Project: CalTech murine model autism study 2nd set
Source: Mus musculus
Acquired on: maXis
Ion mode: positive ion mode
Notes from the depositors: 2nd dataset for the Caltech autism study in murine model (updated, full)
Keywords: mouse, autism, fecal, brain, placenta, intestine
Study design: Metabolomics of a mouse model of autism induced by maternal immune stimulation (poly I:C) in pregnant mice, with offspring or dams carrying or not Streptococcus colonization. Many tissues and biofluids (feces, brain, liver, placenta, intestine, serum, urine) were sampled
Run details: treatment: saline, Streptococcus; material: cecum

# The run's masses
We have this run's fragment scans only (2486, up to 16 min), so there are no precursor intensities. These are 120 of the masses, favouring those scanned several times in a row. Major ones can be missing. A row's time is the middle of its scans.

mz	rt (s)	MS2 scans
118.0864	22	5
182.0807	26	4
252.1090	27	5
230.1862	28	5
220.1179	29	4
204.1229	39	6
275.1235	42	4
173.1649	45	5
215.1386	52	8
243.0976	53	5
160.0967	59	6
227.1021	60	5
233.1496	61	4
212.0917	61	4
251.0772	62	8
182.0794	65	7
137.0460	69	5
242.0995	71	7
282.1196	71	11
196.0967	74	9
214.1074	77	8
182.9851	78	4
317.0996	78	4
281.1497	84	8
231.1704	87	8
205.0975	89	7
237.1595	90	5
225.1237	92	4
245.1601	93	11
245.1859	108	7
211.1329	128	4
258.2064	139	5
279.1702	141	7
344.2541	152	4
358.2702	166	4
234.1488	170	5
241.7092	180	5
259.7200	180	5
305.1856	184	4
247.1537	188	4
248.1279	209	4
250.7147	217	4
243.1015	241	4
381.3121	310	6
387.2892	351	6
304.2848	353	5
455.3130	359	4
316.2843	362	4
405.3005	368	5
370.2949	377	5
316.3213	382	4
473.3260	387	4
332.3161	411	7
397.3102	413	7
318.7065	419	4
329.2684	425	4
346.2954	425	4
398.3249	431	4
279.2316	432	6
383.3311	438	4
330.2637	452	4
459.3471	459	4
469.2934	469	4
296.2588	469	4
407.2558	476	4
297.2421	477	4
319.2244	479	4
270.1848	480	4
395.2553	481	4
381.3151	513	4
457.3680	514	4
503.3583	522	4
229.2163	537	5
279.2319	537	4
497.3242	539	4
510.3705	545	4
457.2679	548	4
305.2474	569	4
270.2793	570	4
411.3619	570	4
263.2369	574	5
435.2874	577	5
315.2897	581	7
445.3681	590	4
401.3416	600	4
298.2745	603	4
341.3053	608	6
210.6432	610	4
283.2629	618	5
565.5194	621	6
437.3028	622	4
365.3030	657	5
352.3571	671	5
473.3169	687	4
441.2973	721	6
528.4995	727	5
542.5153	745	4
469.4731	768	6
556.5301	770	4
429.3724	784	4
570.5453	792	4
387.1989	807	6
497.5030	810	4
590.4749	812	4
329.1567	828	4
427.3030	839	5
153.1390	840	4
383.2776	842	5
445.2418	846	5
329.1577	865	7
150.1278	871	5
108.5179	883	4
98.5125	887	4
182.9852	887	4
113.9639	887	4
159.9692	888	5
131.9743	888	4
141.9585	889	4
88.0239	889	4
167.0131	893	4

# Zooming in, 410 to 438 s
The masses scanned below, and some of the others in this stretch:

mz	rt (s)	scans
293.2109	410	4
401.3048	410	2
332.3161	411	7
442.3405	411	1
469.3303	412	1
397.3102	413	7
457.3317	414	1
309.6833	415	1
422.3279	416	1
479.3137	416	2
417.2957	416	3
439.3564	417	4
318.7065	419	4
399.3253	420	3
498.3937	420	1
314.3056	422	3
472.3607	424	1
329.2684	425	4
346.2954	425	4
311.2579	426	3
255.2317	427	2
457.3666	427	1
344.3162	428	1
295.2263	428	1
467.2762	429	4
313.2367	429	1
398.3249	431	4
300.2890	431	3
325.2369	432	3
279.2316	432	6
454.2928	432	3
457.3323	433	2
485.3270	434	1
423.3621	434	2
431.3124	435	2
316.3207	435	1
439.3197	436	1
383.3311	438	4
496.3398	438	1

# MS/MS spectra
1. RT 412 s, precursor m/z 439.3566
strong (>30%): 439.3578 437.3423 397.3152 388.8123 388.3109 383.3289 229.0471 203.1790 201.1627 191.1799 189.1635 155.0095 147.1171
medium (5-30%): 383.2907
Tentative composition C30H47O2+.

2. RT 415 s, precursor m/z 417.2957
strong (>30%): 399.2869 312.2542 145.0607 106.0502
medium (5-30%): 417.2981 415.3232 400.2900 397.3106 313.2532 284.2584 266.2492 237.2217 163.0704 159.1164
Ion C21H41N2O6+, likely [M+H]+ of C21H40N2O6; structure open. Estimated probability 0.96. Class: Carboxylic acids and derivatives.
Ranked candidates for C21H40N2O6 [M+H]+: CCCCCCCCCCCCCC(O)CC(=O)NCC(=O)NC(CO)C(=O)O (in silico), p=20%; CC(C)CCCCCCCCCCC(O)CC(=O)NCC(=O)NC(CO)C(=O)O (in silico), p=4%; other, p=76%

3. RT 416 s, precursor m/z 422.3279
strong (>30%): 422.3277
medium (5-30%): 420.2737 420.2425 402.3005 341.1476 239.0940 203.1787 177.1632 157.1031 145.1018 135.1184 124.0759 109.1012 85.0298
Tentative composition C25H44NO4+. This scan alone may not settle the call.

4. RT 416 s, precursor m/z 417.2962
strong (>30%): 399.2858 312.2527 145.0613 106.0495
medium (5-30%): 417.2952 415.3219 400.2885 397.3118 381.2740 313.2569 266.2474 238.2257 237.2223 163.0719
Ion C21H41N2O6+, likely [M+H]+ of C21H40N2O6; structure open. Estimated probability 0.97. Class: Carboxylic acids and derivatives.
Ranked candidates for C21H40N2O6 [M+H]+: CCCCCCCCCCCCCC(O)CC(=O)NCC(=O)NC(CO)C(=O)O (in silico), p=20%; CC(C)CCCCCCCCCCC(O)CC(=O)NCC(=O)NC(CO)C(=O)O (in silico), p=4%; other, p=76%

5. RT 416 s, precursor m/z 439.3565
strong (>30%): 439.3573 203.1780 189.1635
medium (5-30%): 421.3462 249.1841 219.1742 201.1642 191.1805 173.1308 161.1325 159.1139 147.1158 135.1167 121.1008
Neutral losses: H2O to 421.3462. Composition C30H47O2+; not identified further. Estimated probability 1.00.
Ranked candidates: Katonic acid, CC1(C(=O)O)CCC2(C)CCC3(C)C(=CCC4C5(C)CCC(O)C(C)(C)C5CCC43C)C2C1 as [M+H-H2O]+, p=16%; Ursolic acid, CC1CCC2(C(=O)O)CCC3(C)C(=CCC4C5(C)CCC(O)C(C)(C)C5CCC43C)C2C1C as [M+H-H2O]+, p=14%; Oleanolic acid, CC1(C)CCC2(C(=O)O)CCC3(C)C(=CCC4C5(C)CCC(O)C(C)(C)C5CCC43C)C2C1 as [M+H-H2O]+, p=12%; CC1(C)CCC2(C=O)CCC3(C)C(=CCC4C5(C)CCC(=O)C(C)(C)C5CCC43C)C2C1 as [M+H]+, p=4%; other, p=54%

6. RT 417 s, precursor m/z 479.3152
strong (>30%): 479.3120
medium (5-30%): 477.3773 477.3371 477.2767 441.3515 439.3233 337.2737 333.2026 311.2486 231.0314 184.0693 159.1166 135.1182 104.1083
Tentative composition C26H43N2O6+. This scan alone may not settle the call.

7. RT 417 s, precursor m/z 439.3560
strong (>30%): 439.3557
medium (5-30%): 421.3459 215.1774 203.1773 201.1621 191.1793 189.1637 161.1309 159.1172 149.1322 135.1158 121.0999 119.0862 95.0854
Composition C30H47O2+; not identified further. Estimated probability 1.00. Class: Prenol lipids.

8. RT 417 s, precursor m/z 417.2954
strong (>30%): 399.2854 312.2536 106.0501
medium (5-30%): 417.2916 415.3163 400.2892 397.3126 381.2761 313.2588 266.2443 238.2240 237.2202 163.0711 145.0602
Ion C21H41N2O6+, likely [M+H]+ of C21H40N2O6; structure open. Estimated probability 0.97.
Ranked candidates for C21H40N2O6 [M+H]+: CCCCCCCCCCCCCC(O)CC(=O)NCC(=O)NC(CO)C(=O)O (in silico), p=20%; CC(C)CCCCCCCCCCC(O)CC(=O)NCC(=O)NC(CO)C(=O)O (in silico), p=4%; other, p=76%

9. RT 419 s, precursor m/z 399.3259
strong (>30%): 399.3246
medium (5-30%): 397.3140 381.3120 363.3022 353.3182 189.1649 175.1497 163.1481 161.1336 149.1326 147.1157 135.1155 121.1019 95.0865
Composition C27H43O2+; not identified further. Estimated probability 1.00.

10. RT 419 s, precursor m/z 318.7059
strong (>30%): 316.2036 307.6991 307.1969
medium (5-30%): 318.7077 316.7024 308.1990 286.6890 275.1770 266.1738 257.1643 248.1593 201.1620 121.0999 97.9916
No confident formula. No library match.

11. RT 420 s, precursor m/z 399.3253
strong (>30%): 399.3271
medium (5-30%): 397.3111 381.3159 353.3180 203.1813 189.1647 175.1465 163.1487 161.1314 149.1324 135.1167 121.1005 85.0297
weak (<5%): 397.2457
Composition C27H43O2+; not identified further. Estimated probability 0.98.

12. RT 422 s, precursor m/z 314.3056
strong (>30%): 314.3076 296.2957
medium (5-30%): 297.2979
Neutral losses: H2O to 296.2957. Composition C19H40NO2+; not identified further. This scan alone may not settle the call. Estimated probability 0.91.

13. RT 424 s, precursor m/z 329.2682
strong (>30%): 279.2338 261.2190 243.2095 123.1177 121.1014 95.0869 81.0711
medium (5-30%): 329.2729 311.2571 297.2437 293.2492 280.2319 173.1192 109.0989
Composition C19H37O4+; not identified further. Estimated probability 1.00.

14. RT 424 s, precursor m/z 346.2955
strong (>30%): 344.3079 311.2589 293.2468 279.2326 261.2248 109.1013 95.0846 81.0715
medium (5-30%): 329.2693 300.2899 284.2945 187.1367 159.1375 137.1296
Composition C19H40NO4+; not identified further. Estimated probability 0.99.

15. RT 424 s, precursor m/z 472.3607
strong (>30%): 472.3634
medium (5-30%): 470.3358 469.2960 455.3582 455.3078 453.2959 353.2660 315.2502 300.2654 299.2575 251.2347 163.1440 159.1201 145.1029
Low-mass fragments fit 163.1440 C7H19N2O2+. No confident formula. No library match.

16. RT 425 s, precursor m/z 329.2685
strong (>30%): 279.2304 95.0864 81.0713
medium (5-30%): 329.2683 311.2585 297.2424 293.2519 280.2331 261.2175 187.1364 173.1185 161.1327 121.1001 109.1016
Composition C19H37O4+; not identified further. Estimated probability 1.00.

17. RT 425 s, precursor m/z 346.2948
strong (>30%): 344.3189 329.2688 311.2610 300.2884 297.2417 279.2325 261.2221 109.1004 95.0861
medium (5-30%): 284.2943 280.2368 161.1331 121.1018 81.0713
Composition C19H40NO4+; not identified further. Estimated probability 0.99.

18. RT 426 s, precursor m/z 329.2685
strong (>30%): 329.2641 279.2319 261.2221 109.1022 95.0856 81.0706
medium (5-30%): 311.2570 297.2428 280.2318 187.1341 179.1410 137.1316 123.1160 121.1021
Composition C19H37O4+; not identified further. Estimated probability 1.00.

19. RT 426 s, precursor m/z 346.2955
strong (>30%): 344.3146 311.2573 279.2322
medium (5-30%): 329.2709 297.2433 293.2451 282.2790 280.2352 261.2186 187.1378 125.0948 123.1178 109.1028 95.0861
Composition C19H40NO4+; not identified further. Estimated probability 0.99.

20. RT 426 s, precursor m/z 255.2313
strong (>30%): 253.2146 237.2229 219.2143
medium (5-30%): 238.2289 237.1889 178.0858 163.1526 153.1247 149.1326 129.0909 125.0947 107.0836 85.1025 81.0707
Composition C16H31O2+; not identified further.

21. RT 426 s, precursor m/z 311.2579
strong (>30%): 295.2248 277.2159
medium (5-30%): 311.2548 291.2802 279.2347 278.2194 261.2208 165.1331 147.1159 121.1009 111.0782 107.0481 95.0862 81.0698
Composition C19H35O3+; not identified further. Estimated probability 0.92.

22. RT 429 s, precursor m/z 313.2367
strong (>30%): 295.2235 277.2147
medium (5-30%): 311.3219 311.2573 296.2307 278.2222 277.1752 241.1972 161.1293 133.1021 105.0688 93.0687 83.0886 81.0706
Neutral losses: 2 H2O to 277.2147. Ion C18H33O4+, likely [M+H]+ of C18H32O4; structure open. Estimated probability 0.73.

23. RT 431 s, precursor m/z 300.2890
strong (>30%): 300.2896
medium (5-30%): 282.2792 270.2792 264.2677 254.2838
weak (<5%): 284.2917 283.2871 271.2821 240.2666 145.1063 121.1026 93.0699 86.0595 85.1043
Composition C18H38NO2+; not identified further. Estimated probability 1.00.

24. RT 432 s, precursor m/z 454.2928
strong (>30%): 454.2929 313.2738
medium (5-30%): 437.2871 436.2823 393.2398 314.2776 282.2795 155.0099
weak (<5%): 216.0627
Level 3: LPE 16:0 | C21H44NO7P | [M+H]+. The spectrum gives chain length, not branching or attachment site.

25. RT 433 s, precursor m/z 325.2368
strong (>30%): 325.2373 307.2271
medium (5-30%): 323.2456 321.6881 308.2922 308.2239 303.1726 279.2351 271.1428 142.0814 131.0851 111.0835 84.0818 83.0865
Neutral losses: H2O to 307.2271. Tentative composition C19H33O4+. Estimated probability 0.63.

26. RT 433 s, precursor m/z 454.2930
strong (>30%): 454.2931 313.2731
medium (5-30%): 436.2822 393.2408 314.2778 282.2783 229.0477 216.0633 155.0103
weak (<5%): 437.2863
Lipid: LPE 16:0 (C21H44NO7P, [M+H]+). The spectrum gives chain length, not branching or attachment site.

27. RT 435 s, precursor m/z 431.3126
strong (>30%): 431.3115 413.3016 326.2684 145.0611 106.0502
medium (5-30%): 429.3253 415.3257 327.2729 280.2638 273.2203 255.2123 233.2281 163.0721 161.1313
Ion C22H43N2O6+, likely [M+H]+ of C22H42N2O6; structure open. Estimated probability 0.94. Class: Carboxylic acids and derivatives.
Ranked candidates for C22H42N2O6 [M+H]+: N-3-hydroxy-13-methyl-hexadecanoyl glycyl-serine, CC(C)CCCCCCCCCCCC(O)CC(=O)NCC(=O)NC(CO)C(=O)O, p=46%; CCCCCCCCCCCCCCC(O)CC(=O)NCC(=O)NC(CO)C(=O)O (in silico), p=4%; other, p=50%

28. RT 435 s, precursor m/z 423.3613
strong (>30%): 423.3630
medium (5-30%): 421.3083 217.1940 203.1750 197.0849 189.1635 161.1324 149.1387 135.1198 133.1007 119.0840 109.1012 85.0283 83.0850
Tentative composition C30H47O+.

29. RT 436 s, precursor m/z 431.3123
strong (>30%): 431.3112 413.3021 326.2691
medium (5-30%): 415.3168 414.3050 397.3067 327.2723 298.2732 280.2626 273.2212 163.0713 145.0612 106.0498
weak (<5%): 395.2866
Ion C22H43N2O6+, likely [M+H]+ of C22H42N2O6; structure open. Estimated probability 0.98.
Ranked candidates for C22H42N2O6 [M+H]+: N-3-hydroxy-13-methyl-hexadecanoyl glycyl-serine, CC(C)CCCCCCCCCCCC(O)CC(=O)NCC(=O)NC(CO)C(=O)O, p=46%; CCCCCCCCCCCCCCC(O)CC(=O)NCC(=O)NC(CO)C(=O)O (in silico), p=4%; other, p=50%

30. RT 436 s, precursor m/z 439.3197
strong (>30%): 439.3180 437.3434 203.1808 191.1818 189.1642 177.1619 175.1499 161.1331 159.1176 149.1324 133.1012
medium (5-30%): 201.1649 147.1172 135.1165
Tentative composition C29H43O3+. This scan alone may not settle the call. Estimated probability 0.85.

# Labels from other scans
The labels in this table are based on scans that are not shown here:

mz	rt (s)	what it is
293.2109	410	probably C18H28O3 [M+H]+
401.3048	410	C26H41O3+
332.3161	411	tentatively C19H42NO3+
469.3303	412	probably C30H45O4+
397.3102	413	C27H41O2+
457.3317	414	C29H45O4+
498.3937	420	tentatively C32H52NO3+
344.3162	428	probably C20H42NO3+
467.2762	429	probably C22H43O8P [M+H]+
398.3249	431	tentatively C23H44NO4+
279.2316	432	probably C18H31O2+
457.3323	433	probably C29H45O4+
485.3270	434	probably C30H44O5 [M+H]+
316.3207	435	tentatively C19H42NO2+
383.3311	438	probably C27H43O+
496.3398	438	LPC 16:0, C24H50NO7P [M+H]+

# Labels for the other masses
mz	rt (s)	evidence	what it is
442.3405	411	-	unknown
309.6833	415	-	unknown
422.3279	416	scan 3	tentatively C25H44NO4+
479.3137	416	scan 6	tentatively C26H43N2O6+
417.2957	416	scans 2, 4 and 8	probably C21H40N2O6 [M+H]+
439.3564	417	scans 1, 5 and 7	tentatively C30H47O2+
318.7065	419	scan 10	unknown
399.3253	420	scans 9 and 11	C27H43O2+
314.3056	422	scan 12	probably C19H40NO2+
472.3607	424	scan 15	unknown
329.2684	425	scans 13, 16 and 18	C19H37O4+
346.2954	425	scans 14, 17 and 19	C19H40NO4+
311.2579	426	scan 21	C19H35O3+
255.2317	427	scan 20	probably C16H31O2+
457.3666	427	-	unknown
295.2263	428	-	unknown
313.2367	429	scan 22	probably C18H32O4 [M+H]+
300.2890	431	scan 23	C18H38NO2+
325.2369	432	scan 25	tentatively C19H33O4+
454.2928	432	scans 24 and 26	LPE 16:0, C21H44NO7P [M+H]+
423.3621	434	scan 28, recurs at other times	tentatively C30H47O+ (perhaps background, or a peak's tail)
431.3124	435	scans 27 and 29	probably C22H42N2O6 [M+H]+
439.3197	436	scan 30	tentatively C29H43O3+